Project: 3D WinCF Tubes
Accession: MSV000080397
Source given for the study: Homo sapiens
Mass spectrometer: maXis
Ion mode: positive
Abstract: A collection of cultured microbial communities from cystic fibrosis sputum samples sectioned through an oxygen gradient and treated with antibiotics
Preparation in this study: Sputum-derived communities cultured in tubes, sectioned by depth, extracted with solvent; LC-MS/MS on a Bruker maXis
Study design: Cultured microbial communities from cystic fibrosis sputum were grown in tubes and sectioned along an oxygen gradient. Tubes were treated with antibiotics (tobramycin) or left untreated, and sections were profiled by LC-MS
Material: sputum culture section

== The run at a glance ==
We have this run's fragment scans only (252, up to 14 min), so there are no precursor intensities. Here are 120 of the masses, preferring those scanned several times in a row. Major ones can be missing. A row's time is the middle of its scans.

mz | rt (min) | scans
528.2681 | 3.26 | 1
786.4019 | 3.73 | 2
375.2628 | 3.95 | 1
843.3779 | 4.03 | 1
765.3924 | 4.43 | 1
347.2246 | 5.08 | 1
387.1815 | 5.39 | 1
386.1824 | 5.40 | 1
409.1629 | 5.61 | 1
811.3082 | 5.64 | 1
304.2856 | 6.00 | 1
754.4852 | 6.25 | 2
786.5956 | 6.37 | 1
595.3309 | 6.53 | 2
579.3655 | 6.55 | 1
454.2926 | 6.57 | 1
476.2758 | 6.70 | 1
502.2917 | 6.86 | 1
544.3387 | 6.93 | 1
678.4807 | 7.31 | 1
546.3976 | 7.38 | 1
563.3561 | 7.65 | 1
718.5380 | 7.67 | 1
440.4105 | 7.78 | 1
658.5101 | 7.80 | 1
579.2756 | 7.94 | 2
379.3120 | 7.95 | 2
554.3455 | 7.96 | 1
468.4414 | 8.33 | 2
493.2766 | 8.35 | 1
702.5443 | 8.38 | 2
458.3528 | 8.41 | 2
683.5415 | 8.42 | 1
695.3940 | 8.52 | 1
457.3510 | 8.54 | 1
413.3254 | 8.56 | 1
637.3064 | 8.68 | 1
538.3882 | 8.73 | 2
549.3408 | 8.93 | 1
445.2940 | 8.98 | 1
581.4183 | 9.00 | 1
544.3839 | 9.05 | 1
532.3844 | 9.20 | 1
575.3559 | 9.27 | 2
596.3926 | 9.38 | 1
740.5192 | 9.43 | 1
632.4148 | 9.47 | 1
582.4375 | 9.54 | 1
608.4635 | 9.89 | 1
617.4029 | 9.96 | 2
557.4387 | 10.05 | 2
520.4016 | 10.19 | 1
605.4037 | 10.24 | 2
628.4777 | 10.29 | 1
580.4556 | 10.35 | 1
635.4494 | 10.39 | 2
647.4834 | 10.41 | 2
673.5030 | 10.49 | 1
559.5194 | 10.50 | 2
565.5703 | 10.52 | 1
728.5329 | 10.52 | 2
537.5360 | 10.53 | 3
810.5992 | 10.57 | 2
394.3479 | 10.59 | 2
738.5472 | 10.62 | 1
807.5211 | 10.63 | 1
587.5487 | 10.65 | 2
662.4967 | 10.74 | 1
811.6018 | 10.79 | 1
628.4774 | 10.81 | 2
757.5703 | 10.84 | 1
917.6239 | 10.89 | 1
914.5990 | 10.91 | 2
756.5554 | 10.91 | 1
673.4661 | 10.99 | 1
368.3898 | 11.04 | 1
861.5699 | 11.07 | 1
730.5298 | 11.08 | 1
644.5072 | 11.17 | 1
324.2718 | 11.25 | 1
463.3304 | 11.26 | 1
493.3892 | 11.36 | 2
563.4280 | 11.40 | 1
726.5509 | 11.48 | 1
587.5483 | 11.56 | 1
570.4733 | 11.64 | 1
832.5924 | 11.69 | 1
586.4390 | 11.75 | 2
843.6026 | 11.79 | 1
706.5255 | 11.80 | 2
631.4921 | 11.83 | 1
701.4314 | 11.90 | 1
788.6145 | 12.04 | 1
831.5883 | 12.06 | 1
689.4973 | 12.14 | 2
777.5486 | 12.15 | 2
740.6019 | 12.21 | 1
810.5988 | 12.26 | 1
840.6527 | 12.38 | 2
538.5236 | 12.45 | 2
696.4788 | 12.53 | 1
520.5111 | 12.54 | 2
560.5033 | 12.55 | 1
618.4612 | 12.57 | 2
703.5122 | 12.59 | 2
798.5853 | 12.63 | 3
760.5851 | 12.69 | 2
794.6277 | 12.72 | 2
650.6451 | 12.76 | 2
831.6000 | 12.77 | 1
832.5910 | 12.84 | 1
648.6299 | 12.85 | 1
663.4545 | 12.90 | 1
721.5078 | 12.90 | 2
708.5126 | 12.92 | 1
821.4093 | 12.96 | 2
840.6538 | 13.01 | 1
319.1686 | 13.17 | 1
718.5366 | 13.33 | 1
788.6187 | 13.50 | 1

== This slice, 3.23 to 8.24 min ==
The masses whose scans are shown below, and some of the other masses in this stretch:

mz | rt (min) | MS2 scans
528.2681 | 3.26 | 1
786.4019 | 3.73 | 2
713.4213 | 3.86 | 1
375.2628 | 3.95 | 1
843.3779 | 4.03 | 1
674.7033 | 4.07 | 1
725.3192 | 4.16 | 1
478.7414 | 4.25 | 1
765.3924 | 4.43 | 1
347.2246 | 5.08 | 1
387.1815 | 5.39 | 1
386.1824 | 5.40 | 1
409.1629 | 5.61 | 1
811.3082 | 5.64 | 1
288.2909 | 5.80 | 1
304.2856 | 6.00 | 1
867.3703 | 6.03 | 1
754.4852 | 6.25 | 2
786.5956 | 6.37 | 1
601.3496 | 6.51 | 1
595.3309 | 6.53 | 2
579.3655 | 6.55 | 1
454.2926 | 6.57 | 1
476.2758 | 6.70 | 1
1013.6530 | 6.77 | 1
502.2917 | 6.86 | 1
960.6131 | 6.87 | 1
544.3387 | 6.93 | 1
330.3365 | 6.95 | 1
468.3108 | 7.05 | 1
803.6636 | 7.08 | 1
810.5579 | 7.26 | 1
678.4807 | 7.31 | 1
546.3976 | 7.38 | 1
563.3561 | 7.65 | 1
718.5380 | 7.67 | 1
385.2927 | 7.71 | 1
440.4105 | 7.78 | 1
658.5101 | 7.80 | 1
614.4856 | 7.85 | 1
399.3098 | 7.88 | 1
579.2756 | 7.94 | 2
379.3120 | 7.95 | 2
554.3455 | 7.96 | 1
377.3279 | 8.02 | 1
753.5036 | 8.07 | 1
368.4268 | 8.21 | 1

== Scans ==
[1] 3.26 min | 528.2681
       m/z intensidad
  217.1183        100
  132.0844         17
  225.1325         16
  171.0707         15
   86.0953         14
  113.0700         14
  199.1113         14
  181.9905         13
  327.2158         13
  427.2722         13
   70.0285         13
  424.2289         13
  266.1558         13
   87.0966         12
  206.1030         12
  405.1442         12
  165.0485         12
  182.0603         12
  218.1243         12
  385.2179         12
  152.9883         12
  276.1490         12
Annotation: Low-mass fragments fit 86.0953 C5H12N+, 70.0285 C3H4NO+. Formula: undetermined. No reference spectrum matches.

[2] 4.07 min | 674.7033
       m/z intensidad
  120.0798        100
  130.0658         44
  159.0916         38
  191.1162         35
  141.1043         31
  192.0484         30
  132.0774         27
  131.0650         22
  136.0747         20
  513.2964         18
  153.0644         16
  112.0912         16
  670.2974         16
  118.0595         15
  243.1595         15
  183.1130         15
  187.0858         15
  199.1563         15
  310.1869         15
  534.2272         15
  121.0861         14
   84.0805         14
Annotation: Low-mass fragments fit 130.0658 C9H8N+, 84.0805 C5H10N+. Formula: undetermined. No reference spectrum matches.

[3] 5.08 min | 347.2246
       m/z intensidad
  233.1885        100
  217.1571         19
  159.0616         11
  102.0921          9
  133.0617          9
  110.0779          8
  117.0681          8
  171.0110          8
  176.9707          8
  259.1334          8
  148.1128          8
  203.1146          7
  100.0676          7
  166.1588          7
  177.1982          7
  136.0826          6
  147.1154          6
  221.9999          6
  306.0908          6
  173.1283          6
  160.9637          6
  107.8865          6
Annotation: Low-mass fragments fit 166.1588 C11H20N+, 102.0921 C5H12NO+. Formula: undetermined. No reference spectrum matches.

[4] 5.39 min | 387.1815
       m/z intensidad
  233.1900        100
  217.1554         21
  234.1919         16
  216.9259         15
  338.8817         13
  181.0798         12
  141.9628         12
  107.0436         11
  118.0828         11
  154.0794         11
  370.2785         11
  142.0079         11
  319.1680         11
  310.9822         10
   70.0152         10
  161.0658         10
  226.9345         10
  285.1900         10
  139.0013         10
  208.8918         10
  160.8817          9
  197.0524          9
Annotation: Best ion formula, uncertain: C22H27O6+. This scan alone may not settle the call. Much of the strong signal is not assigned to this ion.

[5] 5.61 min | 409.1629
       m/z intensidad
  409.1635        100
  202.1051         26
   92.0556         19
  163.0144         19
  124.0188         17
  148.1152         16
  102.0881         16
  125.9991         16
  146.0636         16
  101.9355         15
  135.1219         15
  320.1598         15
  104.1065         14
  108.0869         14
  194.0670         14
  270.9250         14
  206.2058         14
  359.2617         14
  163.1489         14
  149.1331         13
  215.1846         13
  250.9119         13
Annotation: Best ion formula, uncertain: C22H26NaO6+. This scan alone may not settle the call. Much of the strong signal is not assigned to this ion.

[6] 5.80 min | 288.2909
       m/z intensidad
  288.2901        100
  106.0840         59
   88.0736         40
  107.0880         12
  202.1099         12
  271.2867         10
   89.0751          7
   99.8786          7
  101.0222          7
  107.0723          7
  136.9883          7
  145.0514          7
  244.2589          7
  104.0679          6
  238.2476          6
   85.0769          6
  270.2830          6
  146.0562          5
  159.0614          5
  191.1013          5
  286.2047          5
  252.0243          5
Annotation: Best ion formula, uncertain: C17H38NO2+. This scan alone may not settle the call. Much of the strong signal is not assigned to this ion.

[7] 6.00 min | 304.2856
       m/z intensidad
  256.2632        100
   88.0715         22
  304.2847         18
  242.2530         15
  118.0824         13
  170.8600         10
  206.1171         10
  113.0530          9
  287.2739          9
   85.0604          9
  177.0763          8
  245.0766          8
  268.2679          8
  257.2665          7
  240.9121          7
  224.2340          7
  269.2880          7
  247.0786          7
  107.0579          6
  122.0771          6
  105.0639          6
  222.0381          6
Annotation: Ion formula C17H38NO3+; adduct and structure open. This scan alone may not settle the call.
Annotated peaks: 256.2632 C16H34NO+ loss of CH4O2 | 304.2847 precursor

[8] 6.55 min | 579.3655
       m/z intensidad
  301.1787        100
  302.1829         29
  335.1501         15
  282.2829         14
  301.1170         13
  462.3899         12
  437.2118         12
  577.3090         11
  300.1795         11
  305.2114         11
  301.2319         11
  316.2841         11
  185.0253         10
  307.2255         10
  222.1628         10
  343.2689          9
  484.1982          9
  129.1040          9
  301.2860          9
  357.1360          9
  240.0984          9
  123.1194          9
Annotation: Ion formula C34H52NaO6+; adduct and structure open. This scan alone may not settle the call.
Annotated peaks: 305.2114 C19H29O3+ | 335.1501 C18H23O6+

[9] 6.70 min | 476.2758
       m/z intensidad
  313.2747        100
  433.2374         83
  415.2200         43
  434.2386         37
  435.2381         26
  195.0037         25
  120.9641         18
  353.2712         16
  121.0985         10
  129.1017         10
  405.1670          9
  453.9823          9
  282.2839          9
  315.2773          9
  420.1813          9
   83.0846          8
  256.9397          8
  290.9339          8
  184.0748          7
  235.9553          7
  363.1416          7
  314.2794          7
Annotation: Tentatively the lipid LPE 16:0 (C21H44NO7P, [M+Na]+).
Annotated peaks: 83.0846 C6H11+ | 313.2747 C19H37O3+ | 415.2200 C19H37NaO6P+ loss of C2H7NO

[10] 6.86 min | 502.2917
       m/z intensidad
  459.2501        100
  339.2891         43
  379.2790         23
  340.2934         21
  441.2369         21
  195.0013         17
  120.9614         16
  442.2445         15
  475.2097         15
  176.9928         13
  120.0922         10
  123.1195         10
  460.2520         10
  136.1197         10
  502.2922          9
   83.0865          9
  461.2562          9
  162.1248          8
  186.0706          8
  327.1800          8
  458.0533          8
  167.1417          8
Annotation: Ion C23H46NNaO7P+, likely [M+Na]+ of C23H46NO7P; structure open.
Annotated peaks: 83.0865 C6H11+ | 162.1248 C9H17NNa+ | 167.1417 C11H19O+ | 195.0013 C3H9NaO6P+ | 339.2891 C21H39O3+ | 379.2790 C21H40NaO4+ | 441.2369 C21H39NaO6P+ loss of C2H7NO | 459.2501 C21H41NaO7P+ loss of C2H5N | 502.2922 precursor

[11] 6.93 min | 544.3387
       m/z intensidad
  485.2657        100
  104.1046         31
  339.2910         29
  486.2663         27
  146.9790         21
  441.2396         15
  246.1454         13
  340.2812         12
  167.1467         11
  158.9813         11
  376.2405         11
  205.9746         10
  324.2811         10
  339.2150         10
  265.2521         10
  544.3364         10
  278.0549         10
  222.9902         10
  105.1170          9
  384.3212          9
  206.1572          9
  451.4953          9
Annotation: Probably LPC 20:4, C28H50NO7P, as [M+H]+.
Annotated peaks: 265.2521 C18H33O+ | 278.0549 C13H13NO4P+ | 340.2812 C20H38NO3+ | 441.2396 C23H38O6P+ | 485.2657 C25H42O7P+ loss of C3H9N | 544.3364 precursor

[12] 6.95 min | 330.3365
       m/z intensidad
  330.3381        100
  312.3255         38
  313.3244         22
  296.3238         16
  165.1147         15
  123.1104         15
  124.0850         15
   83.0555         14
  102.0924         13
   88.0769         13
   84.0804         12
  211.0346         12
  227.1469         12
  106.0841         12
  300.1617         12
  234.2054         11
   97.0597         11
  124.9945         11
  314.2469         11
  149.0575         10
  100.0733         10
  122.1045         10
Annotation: Best ion formula, uncertain: C20H44NO2+. Much of the strong signal is not assigned to this ion.

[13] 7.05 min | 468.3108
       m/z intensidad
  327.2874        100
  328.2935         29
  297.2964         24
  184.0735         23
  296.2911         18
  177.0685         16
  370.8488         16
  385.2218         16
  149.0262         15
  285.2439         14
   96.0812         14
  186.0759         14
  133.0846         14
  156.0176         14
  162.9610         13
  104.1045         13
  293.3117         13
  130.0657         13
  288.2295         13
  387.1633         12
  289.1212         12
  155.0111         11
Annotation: Ion formula C22H47NO7P+; adduct and structure open. This scan alone may not settle the call.

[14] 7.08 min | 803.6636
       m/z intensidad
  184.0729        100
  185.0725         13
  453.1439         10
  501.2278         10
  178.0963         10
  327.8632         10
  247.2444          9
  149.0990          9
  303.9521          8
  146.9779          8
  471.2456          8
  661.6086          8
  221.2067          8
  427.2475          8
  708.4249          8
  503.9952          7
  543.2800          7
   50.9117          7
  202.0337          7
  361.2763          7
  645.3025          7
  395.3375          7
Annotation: Tentatively the lipid SM 40:0;O4 (C45H93N2O8P, [M+H-H2O]+).

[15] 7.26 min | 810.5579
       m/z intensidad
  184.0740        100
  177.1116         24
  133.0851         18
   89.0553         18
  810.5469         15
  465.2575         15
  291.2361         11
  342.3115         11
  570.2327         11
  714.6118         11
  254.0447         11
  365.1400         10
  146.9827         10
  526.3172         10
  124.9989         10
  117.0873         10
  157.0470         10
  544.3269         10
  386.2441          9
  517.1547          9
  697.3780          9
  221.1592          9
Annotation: Best ion formula, uncertain: C45H81NO9P+. This scan alone may not settle the call.
Annotated peaks: 124.9989 C2H6O4P+ | 146.9827 C4H4O4P+ | 254.0447 C14H8NO4+ | 465.2575 C22H42O8P+

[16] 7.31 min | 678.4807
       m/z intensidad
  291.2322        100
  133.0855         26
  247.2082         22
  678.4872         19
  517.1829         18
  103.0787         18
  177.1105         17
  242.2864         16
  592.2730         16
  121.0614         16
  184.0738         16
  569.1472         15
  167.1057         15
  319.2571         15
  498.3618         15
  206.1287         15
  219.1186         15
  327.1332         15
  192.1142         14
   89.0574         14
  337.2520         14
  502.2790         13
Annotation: Ion C35H68NO11+, likely [M+NH4]+ of C35H64O11; structure open.

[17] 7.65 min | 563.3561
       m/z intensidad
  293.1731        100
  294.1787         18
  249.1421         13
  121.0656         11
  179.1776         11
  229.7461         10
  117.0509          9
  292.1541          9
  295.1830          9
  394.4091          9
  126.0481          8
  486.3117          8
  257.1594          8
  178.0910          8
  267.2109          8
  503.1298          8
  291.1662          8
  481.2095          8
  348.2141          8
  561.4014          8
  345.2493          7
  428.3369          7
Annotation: Ion formula C30H52NaO8+; adduct and structure open. This scan alone may not settle the call.
Annotated peaks: 121.0656 C8H9O+ | 267.2109 C20H27+

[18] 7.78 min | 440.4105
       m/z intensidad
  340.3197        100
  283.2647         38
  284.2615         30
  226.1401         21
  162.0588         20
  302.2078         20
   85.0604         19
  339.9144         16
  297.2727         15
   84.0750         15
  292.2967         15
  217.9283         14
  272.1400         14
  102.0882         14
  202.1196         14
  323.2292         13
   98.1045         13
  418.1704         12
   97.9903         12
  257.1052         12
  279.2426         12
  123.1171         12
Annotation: Best ion formula, uncertain: C27H54NO3+. This scan alone may not settle the call. Much of the strong signal is not assigned to this ion.

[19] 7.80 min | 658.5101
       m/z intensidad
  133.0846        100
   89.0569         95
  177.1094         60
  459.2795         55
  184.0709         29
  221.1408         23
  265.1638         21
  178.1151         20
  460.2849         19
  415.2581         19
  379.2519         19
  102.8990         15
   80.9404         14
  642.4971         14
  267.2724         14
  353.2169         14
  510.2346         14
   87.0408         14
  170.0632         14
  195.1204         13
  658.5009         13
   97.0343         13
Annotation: Best ion formula, uncertain: C33H72NO11+. The call may need more than this one scan.

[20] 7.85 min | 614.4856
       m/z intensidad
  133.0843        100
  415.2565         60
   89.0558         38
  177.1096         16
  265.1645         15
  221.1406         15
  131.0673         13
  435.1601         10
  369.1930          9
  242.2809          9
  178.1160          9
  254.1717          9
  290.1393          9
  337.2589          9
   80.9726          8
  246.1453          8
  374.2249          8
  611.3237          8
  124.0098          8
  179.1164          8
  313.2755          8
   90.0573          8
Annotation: Best ion formula, uncertain: C31H68NO10+. This scan alone may not settle the call.

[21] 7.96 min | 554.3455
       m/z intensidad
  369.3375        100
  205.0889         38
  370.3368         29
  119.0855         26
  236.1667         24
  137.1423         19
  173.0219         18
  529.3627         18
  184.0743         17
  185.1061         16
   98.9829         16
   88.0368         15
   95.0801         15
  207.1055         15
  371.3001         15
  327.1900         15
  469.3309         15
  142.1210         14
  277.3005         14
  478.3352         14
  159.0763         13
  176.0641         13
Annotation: Tentatively the lipid LPS 20:0 (C26H52NO9P, [M+H]+).
Annotated peaks: 98.9829 H4O4P+ | 119.0855 C9H11+ | 142.1210 C8H16NO+ | 327.1900 C14H32O6P+ | 369.3375 C23H45O3+

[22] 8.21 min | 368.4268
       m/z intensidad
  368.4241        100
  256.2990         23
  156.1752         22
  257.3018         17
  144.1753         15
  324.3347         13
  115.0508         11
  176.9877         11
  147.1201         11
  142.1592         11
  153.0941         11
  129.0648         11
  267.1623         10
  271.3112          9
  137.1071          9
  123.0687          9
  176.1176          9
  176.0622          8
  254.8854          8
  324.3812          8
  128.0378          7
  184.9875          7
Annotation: Ion C25H54N+, likely [M]+ of C25H54N; structure open.

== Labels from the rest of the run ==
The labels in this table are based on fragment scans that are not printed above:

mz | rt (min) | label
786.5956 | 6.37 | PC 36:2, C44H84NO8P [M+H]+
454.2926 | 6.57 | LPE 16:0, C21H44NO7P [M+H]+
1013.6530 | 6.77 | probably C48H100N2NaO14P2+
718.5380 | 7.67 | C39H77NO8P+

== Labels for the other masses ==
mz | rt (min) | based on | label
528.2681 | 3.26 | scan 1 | unknown
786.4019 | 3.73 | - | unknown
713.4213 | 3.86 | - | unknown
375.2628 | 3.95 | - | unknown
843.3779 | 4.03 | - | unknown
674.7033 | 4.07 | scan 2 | unknown
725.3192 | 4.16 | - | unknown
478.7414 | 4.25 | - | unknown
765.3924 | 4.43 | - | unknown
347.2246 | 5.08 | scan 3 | unknown
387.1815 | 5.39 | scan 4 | tentatively C22H27O6+ (the spectrum may be mixed)
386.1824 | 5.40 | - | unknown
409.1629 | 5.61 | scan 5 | tentatively C22H26NaO6+ (the spectrum may be mixed)
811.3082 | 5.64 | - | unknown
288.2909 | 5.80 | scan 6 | tentatively C17H38NO2+ (the spectrum may be mixed)
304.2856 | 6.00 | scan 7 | probably C17H38NO3+
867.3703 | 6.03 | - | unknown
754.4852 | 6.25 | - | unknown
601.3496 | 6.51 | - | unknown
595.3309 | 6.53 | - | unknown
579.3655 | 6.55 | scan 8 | probably C34H52NaO6+
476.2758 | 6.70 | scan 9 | tentatively LPE 16:0, C21H44NO7P [M+Na]+
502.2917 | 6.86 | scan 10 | probably C23H46NO7P [M+Na]+
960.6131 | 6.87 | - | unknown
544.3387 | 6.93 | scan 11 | likely LPC 20:4, C28H50NO7P [M+H]+
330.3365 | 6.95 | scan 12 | tentatively C20H44NO2+ (the spectrum may be mixed)
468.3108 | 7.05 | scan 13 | probably C22H47NO7P+
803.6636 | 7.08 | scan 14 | tentatively SM 40:0;O4, C45H93N2O8P [M+H-H2O]+
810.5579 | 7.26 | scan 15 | tentatively C45H81NO9P+
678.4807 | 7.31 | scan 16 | probably C35H64O11 [M+NH4]+
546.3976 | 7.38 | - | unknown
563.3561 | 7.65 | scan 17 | probably C30H52NaO8+
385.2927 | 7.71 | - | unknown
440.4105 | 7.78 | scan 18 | tentatively C27H54NO3+ (the spectrum may be mixed)
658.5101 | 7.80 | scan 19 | tentatively C33H72NO11+
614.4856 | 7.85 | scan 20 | tentatively C31H68NO10+
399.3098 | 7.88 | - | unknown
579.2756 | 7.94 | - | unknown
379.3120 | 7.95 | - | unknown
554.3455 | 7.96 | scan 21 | tentatively LPS 20:0, C26H52NO9P [M+H]+
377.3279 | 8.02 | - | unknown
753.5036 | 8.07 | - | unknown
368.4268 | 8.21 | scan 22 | probably C25H54N [M]+